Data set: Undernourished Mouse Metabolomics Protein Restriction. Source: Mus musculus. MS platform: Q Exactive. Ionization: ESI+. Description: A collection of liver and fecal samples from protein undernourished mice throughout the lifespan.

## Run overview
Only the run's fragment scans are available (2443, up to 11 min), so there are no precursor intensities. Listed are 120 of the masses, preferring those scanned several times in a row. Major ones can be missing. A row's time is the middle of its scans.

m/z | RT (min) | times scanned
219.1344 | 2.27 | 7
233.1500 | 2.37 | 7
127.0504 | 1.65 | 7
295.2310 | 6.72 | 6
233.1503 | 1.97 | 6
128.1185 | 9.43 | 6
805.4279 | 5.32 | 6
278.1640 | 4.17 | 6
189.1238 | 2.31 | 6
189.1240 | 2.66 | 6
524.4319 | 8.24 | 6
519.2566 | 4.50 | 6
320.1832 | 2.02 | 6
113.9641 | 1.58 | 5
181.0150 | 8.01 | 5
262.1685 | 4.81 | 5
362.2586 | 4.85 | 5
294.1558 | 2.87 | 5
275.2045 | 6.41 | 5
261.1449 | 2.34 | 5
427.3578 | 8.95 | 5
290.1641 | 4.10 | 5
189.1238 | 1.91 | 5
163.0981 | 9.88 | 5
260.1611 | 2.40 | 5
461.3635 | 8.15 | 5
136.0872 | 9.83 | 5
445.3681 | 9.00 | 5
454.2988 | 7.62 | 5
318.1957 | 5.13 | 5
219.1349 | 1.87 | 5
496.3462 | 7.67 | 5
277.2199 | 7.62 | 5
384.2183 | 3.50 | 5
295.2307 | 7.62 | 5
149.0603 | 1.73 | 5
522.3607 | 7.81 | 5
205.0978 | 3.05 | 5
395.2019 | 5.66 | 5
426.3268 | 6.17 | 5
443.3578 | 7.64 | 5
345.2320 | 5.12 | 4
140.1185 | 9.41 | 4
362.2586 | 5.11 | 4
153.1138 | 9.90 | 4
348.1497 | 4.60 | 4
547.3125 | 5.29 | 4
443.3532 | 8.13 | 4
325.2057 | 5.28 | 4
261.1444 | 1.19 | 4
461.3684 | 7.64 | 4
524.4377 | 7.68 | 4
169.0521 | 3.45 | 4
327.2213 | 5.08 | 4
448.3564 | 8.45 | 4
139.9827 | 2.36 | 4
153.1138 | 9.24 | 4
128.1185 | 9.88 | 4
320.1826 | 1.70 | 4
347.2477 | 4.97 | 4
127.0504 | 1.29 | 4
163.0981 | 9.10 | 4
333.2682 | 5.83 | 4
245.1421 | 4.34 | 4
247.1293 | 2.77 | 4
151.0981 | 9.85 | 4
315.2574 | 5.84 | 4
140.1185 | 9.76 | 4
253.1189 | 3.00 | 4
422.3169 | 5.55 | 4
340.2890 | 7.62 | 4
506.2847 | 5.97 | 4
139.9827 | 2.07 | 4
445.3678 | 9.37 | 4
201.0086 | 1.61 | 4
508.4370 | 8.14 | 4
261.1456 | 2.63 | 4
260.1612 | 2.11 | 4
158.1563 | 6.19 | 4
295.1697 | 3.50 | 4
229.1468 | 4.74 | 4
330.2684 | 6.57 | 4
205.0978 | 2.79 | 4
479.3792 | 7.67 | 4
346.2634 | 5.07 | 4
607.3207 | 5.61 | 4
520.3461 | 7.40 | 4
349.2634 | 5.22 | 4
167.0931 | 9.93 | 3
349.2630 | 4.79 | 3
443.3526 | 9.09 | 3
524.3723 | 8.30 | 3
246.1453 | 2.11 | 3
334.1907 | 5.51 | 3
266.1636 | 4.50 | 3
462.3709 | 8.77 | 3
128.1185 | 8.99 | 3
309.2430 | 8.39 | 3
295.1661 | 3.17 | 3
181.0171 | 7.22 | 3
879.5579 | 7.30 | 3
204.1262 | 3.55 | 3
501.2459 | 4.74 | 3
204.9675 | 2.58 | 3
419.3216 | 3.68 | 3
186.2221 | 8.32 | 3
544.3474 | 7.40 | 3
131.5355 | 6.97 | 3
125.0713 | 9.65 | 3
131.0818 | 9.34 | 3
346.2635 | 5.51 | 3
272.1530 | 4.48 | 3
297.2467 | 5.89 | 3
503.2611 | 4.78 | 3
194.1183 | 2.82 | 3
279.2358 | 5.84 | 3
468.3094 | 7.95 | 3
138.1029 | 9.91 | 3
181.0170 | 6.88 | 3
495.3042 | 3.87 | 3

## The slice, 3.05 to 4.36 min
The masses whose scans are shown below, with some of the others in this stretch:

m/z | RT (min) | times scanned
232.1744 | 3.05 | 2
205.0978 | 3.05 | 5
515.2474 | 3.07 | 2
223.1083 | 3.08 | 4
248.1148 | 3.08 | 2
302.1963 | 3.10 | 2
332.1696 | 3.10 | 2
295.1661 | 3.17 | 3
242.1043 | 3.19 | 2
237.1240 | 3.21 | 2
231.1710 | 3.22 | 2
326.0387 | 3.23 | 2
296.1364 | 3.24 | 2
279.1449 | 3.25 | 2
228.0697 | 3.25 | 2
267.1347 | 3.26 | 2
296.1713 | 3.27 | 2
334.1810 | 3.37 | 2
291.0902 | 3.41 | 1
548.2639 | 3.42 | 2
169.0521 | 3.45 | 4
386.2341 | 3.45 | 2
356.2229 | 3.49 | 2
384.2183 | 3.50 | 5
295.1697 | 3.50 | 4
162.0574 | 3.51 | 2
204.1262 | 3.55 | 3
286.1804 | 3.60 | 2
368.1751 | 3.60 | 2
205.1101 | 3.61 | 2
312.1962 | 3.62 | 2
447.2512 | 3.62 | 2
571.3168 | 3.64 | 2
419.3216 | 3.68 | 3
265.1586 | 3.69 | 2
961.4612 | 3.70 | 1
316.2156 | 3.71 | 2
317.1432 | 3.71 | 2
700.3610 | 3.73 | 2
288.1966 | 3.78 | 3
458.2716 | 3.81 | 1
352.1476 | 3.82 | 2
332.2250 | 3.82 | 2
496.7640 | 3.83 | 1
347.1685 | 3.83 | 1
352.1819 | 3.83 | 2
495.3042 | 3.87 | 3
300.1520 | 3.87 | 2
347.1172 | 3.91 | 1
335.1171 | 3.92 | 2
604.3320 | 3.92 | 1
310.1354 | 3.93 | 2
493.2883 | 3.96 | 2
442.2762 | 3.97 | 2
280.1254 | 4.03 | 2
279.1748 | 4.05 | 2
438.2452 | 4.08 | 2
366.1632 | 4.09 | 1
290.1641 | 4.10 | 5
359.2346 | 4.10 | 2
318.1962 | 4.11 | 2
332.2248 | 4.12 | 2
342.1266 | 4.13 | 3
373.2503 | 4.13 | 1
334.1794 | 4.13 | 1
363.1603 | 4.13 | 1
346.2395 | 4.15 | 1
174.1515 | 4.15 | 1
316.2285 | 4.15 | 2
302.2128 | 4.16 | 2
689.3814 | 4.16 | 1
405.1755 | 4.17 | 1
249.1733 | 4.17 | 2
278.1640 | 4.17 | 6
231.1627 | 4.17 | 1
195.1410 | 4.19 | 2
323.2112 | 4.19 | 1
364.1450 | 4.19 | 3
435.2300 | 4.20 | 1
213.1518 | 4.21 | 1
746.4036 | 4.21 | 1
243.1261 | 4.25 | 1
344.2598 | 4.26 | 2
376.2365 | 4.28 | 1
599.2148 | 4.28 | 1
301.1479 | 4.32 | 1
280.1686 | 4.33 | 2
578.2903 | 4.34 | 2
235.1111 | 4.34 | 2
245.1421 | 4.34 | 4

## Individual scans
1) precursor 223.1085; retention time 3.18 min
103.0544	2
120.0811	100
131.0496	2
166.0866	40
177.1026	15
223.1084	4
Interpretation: Level 2: Glycyl-L-phenylalanine | C11H14N2O3 | [M+H]+ | N(C(=O)CN)C(Cc1ccccc1)C(=O)O.
Fragment ions:
  m/z 103.0544 C8H7+
  m/z 120.0811 C8H10N+ phenylalanine immonium
  m/z 131.0496 C9H7O+ (loss of C2H8N2O2)
  m/z 166.0866 C9H12NO2+ (loss of C2H3NO)
  m/z 177.1026 C10H13N2O+ (loss of CH2O2)
  m/z 223.1084 C11H15N2O3+ (precursor)

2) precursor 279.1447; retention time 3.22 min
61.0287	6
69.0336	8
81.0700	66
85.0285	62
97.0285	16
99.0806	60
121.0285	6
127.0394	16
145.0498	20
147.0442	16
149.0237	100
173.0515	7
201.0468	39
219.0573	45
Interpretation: Ion C12H23O7+, likely [M+H]+ of C12H22O7; structure open. Likely class: Organooxygen compounds.
Fragment ions:
  m/z 61.0287 C2H5O2+
  m/z 69.0336 C4H5O+
  m/z 81.0700 C6H9+
  m/z 85.0285 C4H5O2+
  m/z 97.0285 C5H5O2+
  m/z 99.0806 C6H11O+
  m/z 121.0285 C7H5O2+
  m/z 127.0394 C6H7O3+
  m/z 145.0498 C6H9O4+
  m/z 147.0442 C9H7O2+
  m/z 149.0237 C8H5O3+
Possible structures for C12H22O7 [M+H]+ (probability):
  OCC1OC(OC2CCC(O)CC2)C(O)C(O)C1O: 0.14
  OCC1OC(OC2CCCCC2O)C(O)C(O)C1O (in silico): 0.09
  none of these: 0.77

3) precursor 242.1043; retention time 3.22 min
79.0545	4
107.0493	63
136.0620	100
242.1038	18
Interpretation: Ion C12H12N5O+, likely [M+H]+ of C12H11N5O; structure open.
Fragment ions:
  m/z 79.0545 C6H7+
  m/z 107.0493 C7H7O+
  m/z 136.0620 C5H6N5+
  m/z 242.1038 C12H12N5O+ (precursor)

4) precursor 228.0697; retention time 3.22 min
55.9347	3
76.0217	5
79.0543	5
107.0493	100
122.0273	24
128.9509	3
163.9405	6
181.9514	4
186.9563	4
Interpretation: Ion C10H14NO3S+, likely [M+H]+ of C10H13NO3S; structure open. Likely class: Carboxylic acids and derivatives.
Fragment ions:
  m/z 76.0217 C2H6NS+
  m/z 79.0543 C6H7+
  m/z 107.0493 C7H7O+
  m/z 122.0273 C3H8NO2S+

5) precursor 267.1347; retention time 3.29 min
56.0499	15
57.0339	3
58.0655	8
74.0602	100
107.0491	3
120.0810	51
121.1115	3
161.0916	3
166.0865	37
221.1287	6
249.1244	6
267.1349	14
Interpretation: Level 2: H-Thr-Phe-OH | C13H18N2O4 | [M+H]+ | O=C(O)C(Cc1ccccc1)NC(=O)C(N)C(C)O.
Fragment ions:
  m/z 56.0499 C3H6N+
  m/z 57.0339 C3H5O+
  m/z 58.0655 C3H8N+
  m/z 74.0602 C3H8NO+
  m/z 120.0810 C8H10N+ phenylalanine immonium
  m/z 166.0865 C9H12NO2+
  m/z 221.1287 C12H17N2O2+ (loss of CH2O2)
  m/z 249.1244 C13H17N2O3+ (loss of H2O)
  m/z 267.1349 C13H19N2O4+ (precursor)

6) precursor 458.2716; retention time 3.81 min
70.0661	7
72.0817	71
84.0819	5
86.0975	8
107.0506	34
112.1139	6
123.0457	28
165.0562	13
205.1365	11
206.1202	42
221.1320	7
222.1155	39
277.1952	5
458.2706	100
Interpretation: Fragments with one fitting formula: 86.0975 C5H12N+, 84.0819 C5H10N+, 72.0817 C4H10N+, 70.0661 C4H8N+. No confident formula. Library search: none.

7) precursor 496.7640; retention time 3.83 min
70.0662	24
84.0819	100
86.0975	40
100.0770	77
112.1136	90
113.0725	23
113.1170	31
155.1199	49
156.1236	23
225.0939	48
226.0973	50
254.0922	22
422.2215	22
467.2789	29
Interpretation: Fragments with one fitting formula: 86.0975 C5H12N+, 84.0819 C5H10N+, 70.0662 C4H8N+. Possible markers: 86.0975 (leucine or isoleucine immonium), 84.0819 (lysine or pipecolate immonium), 70.0662 (proline immonium). No confident formula. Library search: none.

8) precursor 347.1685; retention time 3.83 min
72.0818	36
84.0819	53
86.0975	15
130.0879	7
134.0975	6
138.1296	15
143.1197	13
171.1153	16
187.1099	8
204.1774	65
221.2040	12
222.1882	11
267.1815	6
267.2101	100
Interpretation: Neutral losses: SO3 to 267.2101. Fragments with one fitting formula: 134.0975 C9H12N+, 86.0975 C5H12N+, 84.0819 C5H10N+, 72.0818 C4H10N+. Possible markers: 84.0819 (lysine or pipecolate immonium). No confident formula. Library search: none.

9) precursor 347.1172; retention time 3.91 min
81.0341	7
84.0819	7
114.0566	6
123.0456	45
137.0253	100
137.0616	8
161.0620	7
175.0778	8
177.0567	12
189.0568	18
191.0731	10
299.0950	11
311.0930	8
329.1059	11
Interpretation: Neutral losses: H2O to 329.1059. Fragments with one fitting formula: 84.0819 C5H10N+, 81.0341 C5H5O+. No confident formula. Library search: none.

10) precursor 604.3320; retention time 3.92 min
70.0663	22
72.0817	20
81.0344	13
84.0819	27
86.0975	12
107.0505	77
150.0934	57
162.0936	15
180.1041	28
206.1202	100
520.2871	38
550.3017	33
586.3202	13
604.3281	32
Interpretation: Neutral losses: H2O to 586.3202, 3 H2O to 550.3017. Fragments with one fitting formula: 86.0975 C5H12N+, 84.0819 C5H10N+, 81.0344 C5H5O+, 72.0817 C4H10N+, 70.0663 C4H8N+. Possible markers: 84.0819 (lysine or pipecolate immonium), 70.0663 (proline immonium). No confident formula. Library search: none.

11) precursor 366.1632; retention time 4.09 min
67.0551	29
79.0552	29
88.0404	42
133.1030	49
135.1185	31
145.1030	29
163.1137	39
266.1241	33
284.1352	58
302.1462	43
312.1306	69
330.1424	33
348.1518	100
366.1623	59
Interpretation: Neutral losses: H2O to 348.1518, 2 H2O to 330.1424, 3 H2O to 312.1306, CH2O2 + H2O to 302.1462. Fragments with one fitting formula: 88.0404 C3H6NO2+, 79.0552 C6H7+, 67.0551 C5H7+. No confident formula. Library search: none.

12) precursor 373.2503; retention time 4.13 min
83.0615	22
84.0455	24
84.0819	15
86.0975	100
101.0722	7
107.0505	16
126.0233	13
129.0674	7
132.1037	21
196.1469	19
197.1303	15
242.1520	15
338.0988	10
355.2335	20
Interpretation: Tentative composition C22H33N2O3+.
Fragment ions:
  m/z 83.0615 C4H7N2+
  m/z 84.0455 C4H6NO+
  m/z 84.0819 C5H10N+
  m/z 86.0975 C5H12N+

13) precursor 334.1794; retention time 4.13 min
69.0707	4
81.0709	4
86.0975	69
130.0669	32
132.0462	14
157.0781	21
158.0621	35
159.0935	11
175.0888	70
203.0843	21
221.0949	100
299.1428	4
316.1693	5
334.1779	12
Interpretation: Tentative composition C17H24N3O4+. A better scan would help confirm this.

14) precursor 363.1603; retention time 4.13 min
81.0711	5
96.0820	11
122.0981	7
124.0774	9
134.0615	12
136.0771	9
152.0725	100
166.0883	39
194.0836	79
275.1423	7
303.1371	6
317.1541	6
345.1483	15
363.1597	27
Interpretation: Neutral losses: H2O to 345.1483. Fragments with one fitting formula: 96.0820 C6H10N+, 81.0711 C6H9+. No confident formula. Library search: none.

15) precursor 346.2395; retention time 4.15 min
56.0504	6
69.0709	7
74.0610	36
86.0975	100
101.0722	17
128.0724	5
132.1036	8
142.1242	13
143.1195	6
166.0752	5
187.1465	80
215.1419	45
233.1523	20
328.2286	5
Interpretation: Fragments with one fitting formula: 86.0975 C5H12N+, 74.0610 C3H8NO+, 69.0709 C5H9+, 56.0504 C3H6N+. Possible markers: 86.0975 (leucine or isoleucine immonium). No confident formula. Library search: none.

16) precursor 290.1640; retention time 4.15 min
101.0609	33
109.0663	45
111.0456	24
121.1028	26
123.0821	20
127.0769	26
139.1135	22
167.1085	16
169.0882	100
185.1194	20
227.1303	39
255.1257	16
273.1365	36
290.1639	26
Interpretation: Neutral losses: NH3 to 273.1365, H2O + NH3 to 255.1257. No confident formula. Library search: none.

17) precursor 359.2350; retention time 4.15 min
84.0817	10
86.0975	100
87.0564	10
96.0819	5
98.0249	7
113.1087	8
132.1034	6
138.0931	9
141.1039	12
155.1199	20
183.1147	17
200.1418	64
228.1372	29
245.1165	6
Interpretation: Fragments with one fitting formula: 96.0819 C6H10N+, 87.0564 C3H7N2O+, 86.0975 C5H12N+, 84.0817 C5H10N+. Possible markers: 86.0975 (leucine or isoleucine immonium). No confident formula. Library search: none.

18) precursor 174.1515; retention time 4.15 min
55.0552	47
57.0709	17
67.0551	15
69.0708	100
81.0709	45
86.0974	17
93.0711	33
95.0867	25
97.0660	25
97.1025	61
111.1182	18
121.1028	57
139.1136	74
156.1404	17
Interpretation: Neutral losses: H2O to 156.1404, H2O + NH3 to 139.1136. Fragments with one fitting formula: 86.0974 C5H12N+, 69.0708 C5H9+, 57.0709 C4H9+, 55.0552 C4H7+. Possible markers: 86.0974 (leucine or isoleucine immonium). No confident formula. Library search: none.

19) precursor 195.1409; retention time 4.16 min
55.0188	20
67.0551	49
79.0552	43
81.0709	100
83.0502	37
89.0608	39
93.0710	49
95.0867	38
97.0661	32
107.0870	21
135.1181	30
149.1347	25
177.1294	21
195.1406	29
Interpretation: Composition C12H19O2+; not identified further.
Fragment ions:
  m/z 55.0188 C3H3O+
  m/z 67.0551 C5H7+
  m/z 79.0552 C6H7+
  m/z 81.0709 C6H9+
  m/z 83.0502 C5H7O+
  m/z 93.0710 C7H9+
  m/z 95.0867 C7H11+

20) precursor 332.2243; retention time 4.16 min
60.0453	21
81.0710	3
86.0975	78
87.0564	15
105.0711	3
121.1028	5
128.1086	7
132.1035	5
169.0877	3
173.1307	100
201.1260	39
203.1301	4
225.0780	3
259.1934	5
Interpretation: Tentative composition C17H34NO3S+. The call may need more than this one scan. Some main peaks are unassigned, so the spectrum may be mixed.

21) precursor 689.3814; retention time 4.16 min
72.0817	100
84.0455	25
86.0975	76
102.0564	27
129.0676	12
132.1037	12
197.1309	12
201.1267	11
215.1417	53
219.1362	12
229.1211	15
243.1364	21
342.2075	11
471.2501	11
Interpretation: Fragments with one fitting formula: 86.0975 C5H12N+, 84.0455 C4H6NO+, 72.0817 C4H10N+. Possible markers: 86.0975 (leucine or isoleucine immonium), 84.0455 (glutamate or glutamine fragment). No confident formula. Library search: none.

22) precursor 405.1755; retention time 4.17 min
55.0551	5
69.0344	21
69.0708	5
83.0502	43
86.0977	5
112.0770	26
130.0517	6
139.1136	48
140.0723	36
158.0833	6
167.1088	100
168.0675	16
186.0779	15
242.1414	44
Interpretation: Fragments with one fitting formula: 83.0502 C5H7O+, 69.0344 C4H5O+. No confident formula. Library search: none.

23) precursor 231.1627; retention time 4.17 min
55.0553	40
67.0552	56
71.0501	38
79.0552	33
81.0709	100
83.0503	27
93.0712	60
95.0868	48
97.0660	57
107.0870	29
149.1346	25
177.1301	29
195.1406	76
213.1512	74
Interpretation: Neutral losses: H2O to 213.1512, 2 H2O to 195.1406, 3 H2O to 177.1301. Fragments with one fitting formula: 81.0709 C6H9+, 67.0552 C5H7+, 55.0553 C4H7+. No confident formula. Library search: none.

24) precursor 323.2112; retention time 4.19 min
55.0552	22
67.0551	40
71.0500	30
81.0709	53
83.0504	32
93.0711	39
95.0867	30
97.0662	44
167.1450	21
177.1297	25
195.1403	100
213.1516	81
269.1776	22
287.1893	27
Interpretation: Neutral losses: 2 H2O to 287.1893. Fragments with one fitting formula: 95.0867 C7H11+, 81.0709 C6H9+, 71.0500 C4H7O+, 67.0551 C5H7+, 55.0552 C4H7+. No confident formula. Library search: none.

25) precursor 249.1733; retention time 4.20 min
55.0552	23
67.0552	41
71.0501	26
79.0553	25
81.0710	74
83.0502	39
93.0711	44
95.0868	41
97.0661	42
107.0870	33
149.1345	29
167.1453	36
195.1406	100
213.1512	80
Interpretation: Neutral losses: 2 H2O to 213.1512, 3 H2O to 195.1406. Fragments with one fitting formula: 71.0501 C4H7O+, 55.0552 C4H7+. No confident formula. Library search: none.

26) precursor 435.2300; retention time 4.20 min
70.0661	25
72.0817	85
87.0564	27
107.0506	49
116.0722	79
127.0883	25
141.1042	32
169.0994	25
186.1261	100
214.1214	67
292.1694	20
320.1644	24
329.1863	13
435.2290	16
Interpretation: Fragments with one fitting formula: 87.0564 C3H7N2O+, 72.0817 C4H10N+, 70.0661 C4H8N+. Possible markers: 70.0661 (proline immonium). No confident formula. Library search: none.

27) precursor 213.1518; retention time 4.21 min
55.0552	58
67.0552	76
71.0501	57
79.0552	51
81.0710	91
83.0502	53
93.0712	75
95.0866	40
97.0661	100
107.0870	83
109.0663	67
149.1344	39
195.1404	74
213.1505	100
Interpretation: Neutral losses: H2O to 195.1404, CH2O2 + H2O to 149.1344. No confident formula. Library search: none.

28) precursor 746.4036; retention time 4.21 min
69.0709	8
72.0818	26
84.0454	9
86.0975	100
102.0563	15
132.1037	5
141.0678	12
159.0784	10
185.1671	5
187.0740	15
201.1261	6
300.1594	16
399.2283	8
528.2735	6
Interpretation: Fragments with one fitting formula: 86.0975 C5H12N+, 84.0454 C4H6NO+, 72.0818 C4H10N+, 69.0709 C5H9+. Possible markers: 86.0975 (leucine or isoleucine immonium). No confident formula. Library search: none.

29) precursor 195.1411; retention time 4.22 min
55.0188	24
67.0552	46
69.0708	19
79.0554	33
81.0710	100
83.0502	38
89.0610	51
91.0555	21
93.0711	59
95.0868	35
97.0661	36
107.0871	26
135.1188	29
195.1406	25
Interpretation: Neutral losses: C2H4O2 to 135.1188. Fragments with one fitting formula: 81.0710 C6H9+, 79.0554 C6H7+. No confident formula. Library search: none.

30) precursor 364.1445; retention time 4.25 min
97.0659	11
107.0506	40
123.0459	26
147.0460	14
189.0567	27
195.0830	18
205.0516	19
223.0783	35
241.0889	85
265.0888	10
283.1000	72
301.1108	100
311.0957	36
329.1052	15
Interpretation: Ion C15H26NO7S+, likely [M+H]+ of C15H25NO7S; structure open. A better scan would help confirm this.
Fragment ions:
  m/z 97.0659 C6H9O+
  m/z 195.0830 C11H15OS+
  m/z 223.0783 C12H15O2S+
  m/z 241.0889 C12H17O3S+
  m/z 265.0888 C14H17O3S+
  m/z 283.1000 C14H19O4S+
  m/z 301.1108 C14H21O5S+ (loss of CH5NO2)
  m/z 311.0957 C15H19O5S+ (loss of 2 H2O + NH3)
  m/z 329.1052 C15H21O6S+ (loss of H2O + NH3)
Possible structures for C15H25NO7S [M+H]+ (probability):
  NC(CSC(CC(=O)CCCCCCCC(=O)O)C(=O)O)C(=O)O (in silico): 0.12
  none of these: 0.88

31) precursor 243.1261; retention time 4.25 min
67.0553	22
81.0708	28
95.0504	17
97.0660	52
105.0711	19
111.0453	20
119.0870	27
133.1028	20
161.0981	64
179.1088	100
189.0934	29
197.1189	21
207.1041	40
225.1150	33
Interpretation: Neutral losses: H2O to 225.1150, 2 H2O to 207.1041, 3 H2O to 189.0934, CH2O2 + H2O to 179.1088. Fragments with one fitting formula: 105.0711 C8H9+, 97.0660 C6H9O+, 81.0708 C6H9+, 67.0553 C5H7+. No confident formula. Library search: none.

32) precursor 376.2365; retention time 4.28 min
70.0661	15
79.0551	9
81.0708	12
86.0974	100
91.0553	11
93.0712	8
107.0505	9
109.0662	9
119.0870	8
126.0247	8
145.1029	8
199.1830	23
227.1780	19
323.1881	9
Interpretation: Fragments with one fitting formula: 91.0553 C7H7+, 86.0974 C5H12N+, 81.0708 C6H9+, 79.0551 C6H7+, 70.0661 C4H8N+. Possible markers: 86.0974 (leucine or isoleucine immonium). No confident formula. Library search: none.

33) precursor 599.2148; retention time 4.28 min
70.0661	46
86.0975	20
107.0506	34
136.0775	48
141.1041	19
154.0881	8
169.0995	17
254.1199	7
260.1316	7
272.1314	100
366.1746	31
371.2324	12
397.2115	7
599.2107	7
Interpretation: Fragments with one fitting formula: 86.0975 C5H12N+, 70.0661 C4H8N+. Possible markers: 86.0975 (leucine or isoleucine immonium), 70.0661 (proline immonium). No confident formula. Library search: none.

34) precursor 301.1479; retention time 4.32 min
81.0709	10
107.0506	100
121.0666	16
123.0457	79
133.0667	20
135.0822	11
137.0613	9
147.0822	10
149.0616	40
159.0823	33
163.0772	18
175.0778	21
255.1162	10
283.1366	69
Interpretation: Neutral losses: H2O to 283.1366. Fragments with one fitting formula: 81.0709 C6H9+. No confident formula. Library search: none.

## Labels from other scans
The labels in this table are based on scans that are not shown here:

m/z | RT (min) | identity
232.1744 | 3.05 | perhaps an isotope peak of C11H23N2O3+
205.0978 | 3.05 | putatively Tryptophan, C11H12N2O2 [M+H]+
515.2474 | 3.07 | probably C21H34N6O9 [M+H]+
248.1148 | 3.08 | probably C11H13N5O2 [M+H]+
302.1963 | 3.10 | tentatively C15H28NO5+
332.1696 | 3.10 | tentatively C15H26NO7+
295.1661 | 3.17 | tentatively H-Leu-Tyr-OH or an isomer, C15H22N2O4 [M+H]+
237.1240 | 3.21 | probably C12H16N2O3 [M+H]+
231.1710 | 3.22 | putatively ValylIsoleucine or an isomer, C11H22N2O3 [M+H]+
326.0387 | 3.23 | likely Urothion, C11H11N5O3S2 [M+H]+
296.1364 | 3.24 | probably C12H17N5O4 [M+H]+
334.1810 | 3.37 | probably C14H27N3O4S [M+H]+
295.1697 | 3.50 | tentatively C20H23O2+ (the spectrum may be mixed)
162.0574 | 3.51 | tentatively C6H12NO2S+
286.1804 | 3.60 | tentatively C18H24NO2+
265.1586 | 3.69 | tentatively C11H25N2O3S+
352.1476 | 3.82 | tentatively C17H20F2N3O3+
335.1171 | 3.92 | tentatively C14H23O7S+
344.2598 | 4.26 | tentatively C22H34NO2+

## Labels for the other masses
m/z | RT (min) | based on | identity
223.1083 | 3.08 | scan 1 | putatively Glycyl-L-phenylalanine, C11H14N2O3 [M+H]+
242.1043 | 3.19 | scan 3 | probably C12H11N5O [M+H]+
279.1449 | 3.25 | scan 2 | probably C12H22O7 [M+H]+
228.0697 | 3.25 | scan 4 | probably C10H13NO3S [M+H]+
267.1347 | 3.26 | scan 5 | putatively H-Thr-Phe-OH, C13H18N2O4 [M+H]+
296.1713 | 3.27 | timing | probably [M+NH4]+ of the molecule that gives 279.1449 (C12H22O7)
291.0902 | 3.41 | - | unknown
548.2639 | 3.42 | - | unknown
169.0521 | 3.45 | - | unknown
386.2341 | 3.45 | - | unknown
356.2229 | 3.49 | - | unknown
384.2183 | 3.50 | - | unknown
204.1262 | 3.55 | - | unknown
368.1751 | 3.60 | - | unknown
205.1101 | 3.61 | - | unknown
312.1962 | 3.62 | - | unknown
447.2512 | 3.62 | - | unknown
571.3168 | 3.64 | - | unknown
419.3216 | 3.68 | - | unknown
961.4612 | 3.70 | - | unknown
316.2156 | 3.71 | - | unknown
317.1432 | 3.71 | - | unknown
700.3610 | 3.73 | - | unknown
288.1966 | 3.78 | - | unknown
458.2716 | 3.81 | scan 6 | unknown
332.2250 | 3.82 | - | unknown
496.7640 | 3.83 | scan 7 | unknown
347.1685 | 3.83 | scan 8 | unknown
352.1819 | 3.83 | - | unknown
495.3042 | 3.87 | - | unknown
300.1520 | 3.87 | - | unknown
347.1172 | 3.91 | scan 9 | unknown
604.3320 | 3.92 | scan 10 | unknown
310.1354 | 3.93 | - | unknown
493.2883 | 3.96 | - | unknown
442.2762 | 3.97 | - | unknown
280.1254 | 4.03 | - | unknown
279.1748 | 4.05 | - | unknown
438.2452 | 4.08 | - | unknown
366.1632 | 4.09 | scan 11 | unknown
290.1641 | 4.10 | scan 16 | unknown
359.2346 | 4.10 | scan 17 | unknown
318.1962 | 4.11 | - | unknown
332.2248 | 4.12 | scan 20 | tentatively C17H34NO3S+ (the spectrum may be mixed)
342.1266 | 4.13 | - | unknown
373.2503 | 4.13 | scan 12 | tentatively C22H33N2O3+
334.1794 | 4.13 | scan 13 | tentatively C17H24N3O4+
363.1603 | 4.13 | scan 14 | unknown
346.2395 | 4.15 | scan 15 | unknown
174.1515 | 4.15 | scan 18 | unknown
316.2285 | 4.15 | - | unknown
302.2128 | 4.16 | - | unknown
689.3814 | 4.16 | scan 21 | unknown
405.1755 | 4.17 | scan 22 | unknown
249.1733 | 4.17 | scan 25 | unknown
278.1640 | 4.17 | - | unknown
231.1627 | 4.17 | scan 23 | unknown
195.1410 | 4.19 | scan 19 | C12H19O2+
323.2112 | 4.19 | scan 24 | unknown
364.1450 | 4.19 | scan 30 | probably C15H25NO7S [M+H]+
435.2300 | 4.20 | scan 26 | unknown
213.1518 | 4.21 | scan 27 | unknown
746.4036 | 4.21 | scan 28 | unknown
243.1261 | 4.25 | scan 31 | unknown
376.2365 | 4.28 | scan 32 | unknown
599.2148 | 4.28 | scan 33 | unknown
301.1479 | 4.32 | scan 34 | unknown
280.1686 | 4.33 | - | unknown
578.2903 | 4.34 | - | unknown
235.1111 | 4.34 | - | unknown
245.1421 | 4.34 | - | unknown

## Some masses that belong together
- At 3.25 min, 2 masses probably come from one molecule, C12H22O7: 279.1449 [M+H]+ and 296.1713 [M+NH4]+.